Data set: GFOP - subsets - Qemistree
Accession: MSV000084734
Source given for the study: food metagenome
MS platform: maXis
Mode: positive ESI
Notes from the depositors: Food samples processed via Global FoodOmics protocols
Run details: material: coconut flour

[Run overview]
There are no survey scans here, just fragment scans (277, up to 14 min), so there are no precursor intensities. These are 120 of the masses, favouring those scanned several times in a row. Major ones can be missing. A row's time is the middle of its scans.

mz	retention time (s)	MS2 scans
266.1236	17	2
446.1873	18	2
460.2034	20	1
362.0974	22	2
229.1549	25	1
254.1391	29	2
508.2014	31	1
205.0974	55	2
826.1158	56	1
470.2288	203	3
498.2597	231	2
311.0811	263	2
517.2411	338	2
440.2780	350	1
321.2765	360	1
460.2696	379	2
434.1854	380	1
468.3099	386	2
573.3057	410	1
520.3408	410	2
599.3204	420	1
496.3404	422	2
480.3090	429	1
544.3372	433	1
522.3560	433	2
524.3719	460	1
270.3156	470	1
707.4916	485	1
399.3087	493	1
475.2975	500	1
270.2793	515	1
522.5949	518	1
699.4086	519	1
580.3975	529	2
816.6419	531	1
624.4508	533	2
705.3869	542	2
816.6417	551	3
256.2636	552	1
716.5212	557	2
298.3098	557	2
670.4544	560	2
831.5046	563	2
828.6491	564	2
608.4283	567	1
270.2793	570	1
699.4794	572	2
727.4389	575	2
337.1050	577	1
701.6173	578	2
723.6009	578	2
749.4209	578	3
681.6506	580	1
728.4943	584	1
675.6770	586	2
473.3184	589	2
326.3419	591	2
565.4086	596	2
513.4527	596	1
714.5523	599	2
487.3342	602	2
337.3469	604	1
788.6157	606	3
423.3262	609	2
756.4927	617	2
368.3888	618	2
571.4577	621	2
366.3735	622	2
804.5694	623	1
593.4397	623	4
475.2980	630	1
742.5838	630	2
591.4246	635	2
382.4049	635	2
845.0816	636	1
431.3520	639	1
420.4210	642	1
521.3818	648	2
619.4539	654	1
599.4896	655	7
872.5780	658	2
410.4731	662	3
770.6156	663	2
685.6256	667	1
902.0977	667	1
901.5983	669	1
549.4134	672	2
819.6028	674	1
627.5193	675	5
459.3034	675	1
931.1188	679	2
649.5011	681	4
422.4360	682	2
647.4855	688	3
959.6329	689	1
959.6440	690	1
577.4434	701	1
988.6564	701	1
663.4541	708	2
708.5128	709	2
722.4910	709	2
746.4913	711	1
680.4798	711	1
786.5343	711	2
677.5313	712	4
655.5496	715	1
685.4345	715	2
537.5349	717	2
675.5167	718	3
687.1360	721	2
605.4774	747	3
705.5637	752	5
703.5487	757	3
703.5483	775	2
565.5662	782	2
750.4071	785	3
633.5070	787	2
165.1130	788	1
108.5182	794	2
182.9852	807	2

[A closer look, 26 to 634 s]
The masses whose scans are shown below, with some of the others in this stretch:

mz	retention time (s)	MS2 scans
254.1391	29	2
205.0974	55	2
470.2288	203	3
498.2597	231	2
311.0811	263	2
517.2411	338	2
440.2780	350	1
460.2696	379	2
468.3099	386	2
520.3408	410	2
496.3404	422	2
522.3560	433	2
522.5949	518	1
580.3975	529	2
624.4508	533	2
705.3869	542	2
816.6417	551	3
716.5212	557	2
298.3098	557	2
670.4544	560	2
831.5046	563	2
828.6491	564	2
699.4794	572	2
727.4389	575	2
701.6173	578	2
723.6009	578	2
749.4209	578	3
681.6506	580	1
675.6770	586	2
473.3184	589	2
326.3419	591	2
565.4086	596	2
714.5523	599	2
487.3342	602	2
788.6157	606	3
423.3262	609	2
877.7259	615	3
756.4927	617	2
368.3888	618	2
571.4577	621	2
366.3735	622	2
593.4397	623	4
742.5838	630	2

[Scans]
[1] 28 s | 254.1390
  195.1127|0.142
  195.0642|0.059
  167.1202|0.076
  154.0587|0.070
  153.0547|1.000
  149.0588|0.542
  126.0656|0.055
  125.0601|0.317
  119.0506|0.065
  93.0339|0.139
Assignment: Ion formula probably C13H20NO4+. This ion alone may not settle the call. Estimated probability 0.74.
Peaks: 153.0547 = C8H9O3+; 125.0601 = C7H9O2+; 93.0339 = C6H5O+

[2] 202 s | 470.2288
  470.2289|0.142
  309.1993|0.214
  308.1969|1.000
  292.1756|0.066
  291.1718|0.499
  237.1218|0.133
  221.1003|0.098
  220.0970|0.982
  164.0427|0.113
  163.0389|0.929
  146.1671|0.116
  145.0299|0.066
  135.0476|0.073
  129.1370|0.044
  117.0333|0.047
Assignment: Tentatively NCCCN(CCCCNC(=O)C=Cc1ccc(O)c(O)c1)C(=O)C=Cc1ccc(O)c(O)c1 or a related isomer (C25H31N3O6, [M+H]+). Estimated probability 0.52.
Peaks: 470.2289 = C25H32N3O6+ precursor; 308.1969 = C16H26N3O3+; 291.1718 = C16H23N2O3+; 220.0970 = C12H14NO3+; 163.0389 = C9H7O3+; 117.0333 = C8H5O+

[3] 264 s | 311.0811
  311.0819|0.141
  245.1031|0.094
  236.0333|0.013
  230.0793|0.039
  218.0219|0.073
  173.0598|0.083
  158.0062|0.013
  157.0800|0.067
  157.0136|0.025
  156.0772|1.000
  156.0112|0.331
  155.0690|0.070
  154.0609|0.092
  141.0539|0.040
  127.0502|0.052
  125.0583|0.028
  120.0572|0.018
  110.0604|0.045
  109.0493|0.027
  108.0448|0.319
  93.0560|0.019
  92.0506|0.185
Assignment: Likely Sulfadimethoxine, COc1cc(NS(=O)(=O)c2ccc(N)cc2)nc(OC)n1 (C12H14N4O4S, [M+H]+). Estimated probability 0.79. Likely class: Benzene and substituted derivatives.
Peaks: 311.0819 = C12H15N4O4S+ precursor; 245.1031 = C12H13N4O2+ (loss of H2O2S); 156.0772 = C6H10N3O2+; 156.0112 = C6H6NO2S+; 154.0609 = C6H8N3O2+; 127.0502 = C5H7N2O2+; 110.0604 = C6H8NO+; 108.0448 = C6H6NO+; 92.0506 = C6H6N+
Candidates for C12H14N4O4S [M+H]+, with the chance of each: 79% Sulfadimethoxine, COc1cc(NS(=O)(=O)c2ccc(N)cc2)nc(OC)n1; 9% sulphamoprine, COc1cc(OC)nc(NS(=O)(=O)c2ccc(N)cc2)n1; 5% Sulfadoxine, COc1ncnc(NS(=O)(=O)c2ccc(N)cc2)c1OC; 7% something else

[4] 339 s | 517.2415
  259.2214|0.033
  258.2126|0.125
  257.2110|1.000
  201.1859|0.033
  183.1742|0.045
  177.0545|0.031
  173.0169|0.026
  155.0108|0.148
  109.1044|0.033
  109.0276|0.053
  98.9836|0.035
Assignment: Tentatively the lipid LPI 12:0 (C21H41O12P, [M+H]+). Estimated probability 0.67.
Peaks: 257.2110 = C15H29O3+; 183.1742 = C12H23O+; 155.0108 = C3H8O5P+

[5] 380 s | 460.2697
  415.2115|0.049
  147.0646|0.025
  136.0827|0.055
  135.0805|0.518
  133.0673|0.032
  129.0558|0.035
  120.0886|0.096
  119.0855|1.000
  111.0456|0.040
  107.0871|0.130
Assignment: Ion formula probably C26H38NO6+. This ion alone may not settle the call. Estimated probability 0.74.
Peaks: 415.2115 = C24H31O6+ (loss of C2H7N); 135.0805 = C9H11O+; 119.0855 = C9H11+

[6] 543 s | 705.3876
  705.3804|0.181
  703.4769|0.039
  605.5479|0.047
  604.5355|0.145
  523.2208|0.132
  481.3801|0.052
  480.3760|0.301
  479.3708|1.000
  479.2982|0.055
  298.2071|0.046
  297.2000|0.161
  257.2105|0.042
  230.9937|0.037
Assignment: Tentatively the lipid SQDG 24:0 (C33H62O12S, [M+Na]+). Estimated probability 0.56.
Peaks: 705.3804 = C33H62NaO12S+ precursor; 479.3708 = C27H52NaO5+; 479.2982 = C25H44NaO7+

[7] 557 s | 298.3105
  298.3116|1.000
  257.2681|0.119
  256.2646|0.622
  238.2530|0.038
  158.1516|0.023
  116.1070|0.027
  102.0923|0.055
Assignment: Likely formula C19H39NO ([M+H]+, ion C19H40NO+). Estimated probability 0.87.
Peaks: 298.3116 = C19H40NO+ precursor; 256.2646 = C16H34NO+ (loss of C3H6); 238.2530 = C16H32N+ (loss of C3H8O); 116.1070 = C6H14NO+; 102.0923 = C5H12NO+

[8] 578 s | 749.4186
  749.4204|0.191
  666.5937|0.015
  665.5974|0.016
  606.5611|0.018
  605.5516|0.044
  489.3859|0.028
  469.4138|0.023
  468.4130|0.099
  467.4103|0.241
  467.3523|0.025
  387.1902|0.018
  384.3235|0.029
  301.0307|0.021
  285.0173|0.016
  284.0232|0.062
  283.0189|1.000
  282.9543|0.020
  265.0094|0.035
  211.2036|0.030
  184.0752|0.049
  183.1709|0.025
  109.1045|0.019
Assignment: Likely formula C35H67O13P ([M+Na]+, ion C35H67NaO13P+). Estimated probability 0.79. Likely class: Glycerophospholipids.
Peaks: 749.4204 = C35H67NaO13P+ precursor; 467.4103 = C29H55O4+; 283.0189 = C6H13NaO9P+

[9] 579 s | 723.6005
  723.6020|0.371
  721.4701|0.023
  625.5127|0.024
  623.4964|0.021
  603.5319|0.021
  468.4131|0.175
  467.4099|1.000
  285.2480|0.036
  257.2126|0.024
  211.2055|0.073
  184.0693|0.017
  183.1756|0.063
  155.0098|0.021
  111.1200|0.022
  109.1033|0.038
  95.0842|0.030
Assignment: Ion formula probably C44H80N2NaO4+. This ion alone may not settle the call. Estimated probability 0.58.
Peaks: 723.6020 = C44H80N2NaO4+ precursor; 467.4099 = C29H55O4+; 211.2055 = C14H27O+; 183.1756 = C12H23O+

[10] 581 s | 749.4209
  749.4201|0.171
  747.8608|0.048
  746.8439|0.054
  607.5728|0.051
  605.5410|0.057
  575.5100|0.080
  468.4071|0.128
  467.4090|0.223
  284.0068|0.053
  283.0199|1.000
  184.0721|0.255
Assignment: Likely formula C35H67O13P ([M+Na]+, ion C35H67NaO13P+). Estimated probability 0.78. Likely class: Glycerophospholipids.
Peaks: 749.4201 = C35H67NaO13P+ precursor; 467.4090 = C27H56NaO4+; 283.0199 = C6H13NaO9P+

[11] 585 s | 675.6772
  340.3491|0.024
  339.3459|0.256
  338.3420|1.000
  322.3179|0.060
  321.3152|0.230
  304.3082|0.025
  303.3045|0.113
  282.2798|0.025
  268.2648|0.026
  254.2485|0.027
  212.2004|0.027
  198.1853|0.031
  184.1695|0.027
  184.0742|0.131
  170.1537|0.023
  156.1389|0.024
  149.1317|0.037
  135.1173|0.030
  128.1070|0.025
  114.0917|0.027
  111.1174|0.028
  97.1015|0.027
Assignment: Ion formula probably C44H87N2O2+. Estimated probability 0.85.
Peaks: 338.3420 = C22H44NO+; 321.3152 = C22H41O+; 303.3045 = C22H39+

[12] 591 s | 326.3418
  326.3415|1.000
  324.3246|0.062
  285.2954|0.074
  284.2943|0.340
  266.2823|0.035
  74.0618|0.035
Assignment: Ion formula probably C21H44NO+.

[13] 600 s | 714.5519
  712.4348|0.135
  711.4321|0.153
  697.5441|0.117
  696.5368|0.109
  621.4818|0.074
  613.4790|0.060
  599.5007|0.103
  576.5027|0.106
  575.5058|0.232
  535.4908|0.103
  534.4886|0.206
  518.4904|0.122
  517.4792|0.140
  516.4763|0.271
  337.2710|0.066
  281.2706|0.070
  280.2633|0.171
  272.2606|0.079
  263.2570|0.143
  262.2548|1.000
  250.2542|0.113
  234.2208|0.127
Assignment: Composition C40H76NO9+; not identified further. This ion alone may not settle the call.

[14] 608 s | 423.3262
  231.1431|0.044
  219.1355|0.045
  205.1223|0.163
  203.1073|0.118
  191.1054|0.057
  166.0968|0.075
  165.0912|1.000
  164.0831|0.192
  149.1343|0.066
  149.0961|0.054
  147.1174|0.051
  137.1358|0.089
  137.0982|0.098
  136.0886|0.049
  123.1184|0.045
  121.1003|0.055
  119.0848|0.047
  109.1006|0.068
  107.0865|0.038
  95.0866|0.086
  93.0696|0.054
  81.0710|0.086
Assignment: Ion formula probably C29H43O2+. Estimated probability 0.69.
Peaks: 205.1223 = C13H17O2+; 203.1073 = C13H15O2+; 165.0912 = C10H13O2+; 164.0831 = C10H12O2+•; 149.0961 = C10H13O+; 147.1174 = C11H15+; 119.0848 = C9H11+; 109.1006 = C8H13+; 95.0866 = C7H11+; 93.0696 = C7H9+; 81.0710 = C6H9+
Candidates, with the chance of each: 7% Vatiquinone, CC(C)=CCCC(C)=CCCC(C)=CCCC(C)(O)CCC1=C(C)C(=O)C(C)=C(C)C1=O as [M+H-H2O]+; 6% CC(C=CC1C(C)CCCC1(C)C)=CC=CC1(C)CCc2c(C)c(O)c(C)c(C)c2O1 as [M+H]+; 4% CC(C)=CCCC(C)=CCCC(C)=CC=CC1(C)CCc2c(C)c(O)c(C)c(C)c2O1 as [M+H]+ (in silico); 83% something else

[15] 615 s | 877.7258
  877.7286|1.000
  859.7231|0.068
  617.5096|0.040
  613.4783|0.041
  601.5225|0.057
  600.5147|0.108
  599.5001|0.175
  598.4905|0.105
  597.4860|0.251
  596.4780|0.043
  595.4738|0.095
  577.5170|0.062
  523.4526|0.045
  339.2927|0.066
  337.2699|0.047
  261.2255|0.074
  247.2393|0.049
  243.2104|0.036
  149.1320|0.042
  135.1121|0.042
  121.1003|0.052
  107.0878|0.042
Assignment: Ion formula probably C55H98NaO6+.

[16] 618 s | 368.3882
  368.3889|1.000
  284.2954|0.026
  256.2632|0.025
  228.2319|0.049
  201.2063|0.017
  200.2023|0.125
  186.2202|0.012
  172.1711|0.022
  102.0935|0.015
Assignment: Likely formula C24H49NO ([M+H]+, ion C24H50NO+). Estimated probability 0.96.
Peaks: 368.3889 = C24H50NO+ precursor; 284.2954 = C18H38NO+ (loss of C6H12); 256.2632 = C16H34NO+; 228.2319 = C14H30NO+; 200.2023 = C12H26NO+
Candidates for C24H49NO [M+H]+, with the chance of each: 27% N-dodecyldodecanamide, CCCCCCCCCCCCNC(=O)CCCCCCCCCCC; 16% N-octylhexadecanamide, CCCCCCCCCCCCCCCC(=O)NCCCCCCCC; 10% N-decyltetradecanamide, CCCCCCCCCCCCCC(=O)NCCCCCCCCCC; 47% something else

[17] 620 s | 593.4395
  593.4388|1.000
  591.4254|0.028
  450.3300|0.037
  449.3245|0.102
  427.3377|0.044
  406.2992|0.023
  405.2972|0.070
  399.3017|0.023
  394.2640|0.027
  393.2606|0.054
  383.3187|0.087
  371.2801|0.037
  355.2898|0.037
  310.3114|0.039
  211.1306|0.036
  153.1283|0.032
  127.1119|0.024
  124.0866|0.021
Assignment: Ion formula probably C33H62NaO7+.

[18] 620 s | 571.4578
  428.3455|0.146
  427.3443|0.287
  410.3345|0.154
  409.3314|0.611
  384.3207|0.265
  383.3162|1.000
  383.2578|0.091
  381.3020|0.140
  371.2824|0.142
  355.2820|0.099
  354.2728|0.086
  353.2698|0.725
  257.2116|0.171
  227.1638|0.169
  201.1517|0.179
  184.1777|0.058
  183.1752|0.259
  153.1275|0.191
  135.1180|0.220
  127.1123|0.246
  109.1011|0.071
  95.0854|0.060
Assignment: Ion formula probably C33H63O7+.
Peaks: 409.3314 = C25H45O4+; 383.3162 = C23H43O4+; 353.2698 = C21H37O4+; 257.2116 = C15H29O3+; 227.1638 = C13H23O3+; 183.1752 = C12H23O+; 153.1275 = C10H17O+; 135.1180 = C10H15+; 127.1123 = C8H15O+; 109.1011 = C8H13+; 95.0854 = C7H11+

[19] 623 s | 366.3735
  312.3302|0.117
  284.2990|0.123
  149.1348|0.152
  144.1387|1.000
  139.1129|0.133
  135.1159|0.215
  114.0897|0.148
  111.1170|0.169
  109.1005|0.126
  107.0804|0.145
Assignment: Probably FA 24:1 amide, C24H47NO, as [M+H]+. This scan alone may not settle the call. Estimated probability 0.73.
Peaks: 144.1387 = C8H18NO+; 139.1129 = C9H15O+; 111.1170 = C8H15+; 109.1005 = C8H13+

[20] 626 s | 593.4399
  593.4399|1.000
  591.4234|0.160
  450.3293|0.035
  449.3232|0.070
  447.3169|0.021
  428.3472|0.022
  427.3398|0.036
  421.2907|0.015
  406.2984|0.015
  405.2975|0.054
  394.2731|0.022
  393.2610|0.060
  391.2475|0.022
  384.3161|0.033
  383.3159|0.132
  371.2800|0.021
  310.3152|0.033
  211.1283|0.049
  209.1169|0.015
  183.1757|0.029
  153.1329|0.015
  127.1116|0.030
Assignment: Composition C33H62NaO7+; not identified further.

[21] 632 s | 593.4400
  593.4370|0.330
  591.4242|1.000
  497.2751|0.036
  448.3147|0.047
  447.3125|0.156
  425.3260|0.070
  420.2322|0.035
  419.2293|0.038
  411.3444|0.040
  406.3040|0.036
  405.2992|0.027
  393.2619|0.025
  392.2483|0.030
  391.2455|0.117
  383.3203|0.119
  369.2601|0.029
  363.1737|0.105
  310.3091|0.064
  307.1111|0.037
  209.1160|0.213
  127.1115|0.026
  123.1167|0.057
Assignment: Composition C33H62NaO7+; not identified further. This scan alone may not settle the call.

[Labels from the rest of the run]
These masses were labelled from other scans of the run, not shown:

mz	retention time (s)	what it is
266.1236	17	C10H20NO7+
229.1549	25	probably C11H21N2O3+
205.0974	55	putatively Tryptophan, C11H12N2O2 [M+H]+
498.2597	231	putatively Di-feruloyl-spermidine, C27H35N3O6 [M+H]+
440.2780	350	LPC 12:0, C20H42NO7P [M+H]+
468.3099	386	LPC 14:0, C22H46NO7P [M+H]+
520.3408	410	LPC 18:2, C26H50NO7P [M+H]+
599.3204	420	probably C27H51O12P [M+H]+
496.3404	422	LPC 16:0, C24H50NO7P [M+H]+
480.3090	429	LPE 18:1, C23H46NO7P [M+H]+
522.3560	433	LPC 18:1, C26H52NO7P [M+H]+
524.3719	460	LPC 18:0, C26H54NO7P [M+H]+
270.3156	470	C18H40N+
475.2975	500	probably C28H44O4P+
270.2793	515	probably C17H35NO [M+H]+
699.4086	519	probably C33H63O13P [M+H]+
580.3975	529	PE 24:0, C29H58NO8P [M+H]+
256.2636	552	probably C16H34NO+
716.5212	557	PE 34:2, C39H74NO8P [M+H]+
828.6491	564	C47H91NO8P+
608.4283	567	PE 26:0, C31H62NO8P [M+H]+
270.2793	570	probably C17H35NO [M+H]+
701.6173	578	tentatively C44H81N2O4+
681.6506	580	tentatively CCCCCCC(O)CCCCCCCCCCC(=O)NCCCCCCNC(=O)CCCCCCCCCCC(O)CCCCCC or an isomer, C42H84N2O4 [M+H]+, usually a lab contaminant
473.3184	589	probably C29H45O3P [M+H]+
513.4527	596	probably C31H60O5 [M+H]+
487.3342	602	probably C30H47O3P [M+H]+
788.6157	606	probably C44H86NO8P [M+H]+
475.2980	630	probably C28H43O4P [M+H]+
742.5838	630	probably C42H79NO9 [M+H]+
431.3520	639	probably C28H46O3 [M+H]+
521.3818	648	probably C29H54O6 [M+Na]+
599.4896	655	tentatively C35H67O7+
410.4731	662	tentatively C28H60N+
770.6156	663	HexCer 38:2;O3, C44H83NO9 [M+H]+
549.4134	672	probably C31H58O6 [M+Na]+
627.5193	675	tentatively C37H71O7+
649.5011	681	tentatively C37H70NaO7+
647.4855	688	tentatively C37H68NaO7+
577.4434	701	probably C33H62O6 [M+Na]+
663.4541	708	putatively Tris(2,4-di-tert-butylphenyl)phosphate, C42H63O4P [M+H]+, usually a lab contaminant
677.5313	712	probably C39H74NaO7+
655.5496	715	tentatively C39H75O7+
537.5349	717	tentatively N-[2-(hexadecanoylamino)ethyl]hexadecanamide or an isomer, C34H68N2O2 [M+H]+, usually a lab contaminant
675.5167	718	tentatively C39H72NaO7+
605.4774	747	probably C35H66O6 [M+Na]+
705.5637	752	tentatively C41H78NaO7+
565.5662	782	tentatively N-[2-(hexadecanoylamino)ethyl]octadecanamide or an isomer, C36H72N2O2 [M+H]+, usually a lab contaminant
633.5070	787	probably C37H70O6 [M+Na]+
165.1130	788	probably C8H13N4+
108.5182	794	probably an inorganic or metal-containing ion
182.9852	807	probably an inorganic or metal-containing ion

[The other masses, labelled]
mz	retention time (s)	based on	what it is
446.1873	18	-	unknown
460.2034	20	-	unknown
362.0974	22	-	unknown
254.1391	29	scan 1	tentatively C13H20NO4+
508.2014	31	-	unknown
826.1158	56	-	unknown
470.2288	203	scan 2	tentatively NCCCN(CCCCNC(=O)C=Cc1ccc(O)c(O)c1)C(=O)C=Cc1ccc(O)c(O)c1 or an isomer, C25H31N3O6 [M+H]+
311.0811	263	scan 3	likely Sulfadimethoxine, C12H14N4O4S [M+H]+, often an added standard
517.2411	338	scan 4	tentatively LPI 12:0, C21H41O12P [M+H]+, often an added standard
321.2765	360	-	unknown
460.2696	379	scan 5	tentatively C26H38NO6+
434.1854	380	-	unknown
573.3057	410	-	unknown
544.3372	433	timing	probably [M+Na]+ of the molecule that gives 522.3560 (LPC 18:1)
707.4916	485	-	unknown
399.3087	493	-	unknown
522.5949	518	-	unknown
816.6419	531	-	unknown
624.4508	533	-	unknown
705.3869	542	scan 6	tentatively SQDG 24:0, C33H62O12S [M+Na]+
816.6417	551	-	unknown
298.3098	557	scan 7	probably C19H39NO [M+H]+
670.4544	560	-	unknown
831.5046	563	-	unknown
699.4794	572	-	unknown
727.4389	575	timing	probably [M+H]+ of the molecule that gives 749.4209 (C35H67O13P)
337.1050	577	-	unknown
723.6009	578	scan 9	tentatively C44H80N2NaO4+
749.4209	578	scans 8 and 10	probably C35H67O13P [M+Na]+
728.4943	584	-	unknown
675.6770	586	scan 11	tentatively C44H87N2O2+
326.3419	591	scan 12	tentatively C21H44NO+
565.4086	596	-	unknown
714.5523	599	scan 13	probably C40H76NO9+
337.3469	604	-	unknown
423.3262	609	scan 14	tentatively C29H43O2+
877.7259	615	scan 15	tentatively C55H98NaO6+
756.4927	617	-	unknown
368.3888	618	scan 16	probably C24H49NO [M+H]+
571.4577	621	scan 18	tentatively C33H63O7+
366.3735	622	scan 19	likely FA 24:1 amide, C24H47NO [M+H]+, usually a lab contaminant
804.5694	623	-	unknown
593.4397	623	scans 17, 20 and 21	tentatively C33H62NaO7+
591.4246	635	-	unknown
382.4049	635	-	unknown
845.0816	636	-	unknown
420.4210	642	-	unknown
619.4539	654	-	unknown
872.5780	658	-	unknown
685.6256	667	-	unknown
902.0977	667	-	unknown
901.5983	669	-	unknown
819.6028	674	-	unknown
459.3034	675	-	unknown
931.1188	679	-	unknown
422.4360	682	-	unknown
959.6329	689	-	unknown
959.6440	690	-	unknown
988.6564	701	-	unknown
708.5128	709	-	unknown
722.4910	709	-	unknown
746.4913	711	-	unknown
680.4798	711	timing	probably [M+NH4]+ of the molecule that gives 663.4541 (putatively Tris(2,4-di-tert-butylphenyl)phosphate), usually a lab contaminant
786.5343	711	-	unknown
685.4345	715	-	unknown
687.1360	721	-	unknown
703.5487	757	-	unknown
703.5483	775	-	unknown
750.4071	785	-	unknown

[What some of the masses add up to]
- At 433 s, 2 masses probably come from one molecule, LPC 18:1 (C26H52NO7P): 522.3560 [M+H]+ and 544.3372 [M+Na]+.
- At 578 s, 2 masses probably come from one molecule, C35H67O13P: 749.4209 [M+Na]+ and 727.4389 [M+H]+.
- At 708 s, 2 masses probably come from one molecule, putatively Tris(2,4-di-tert-butylphenyl)phosphate (C42H63O4P), usually a lab contaminant: 663.4541 [M+H]+ and 680.4798 [M+NH4]+.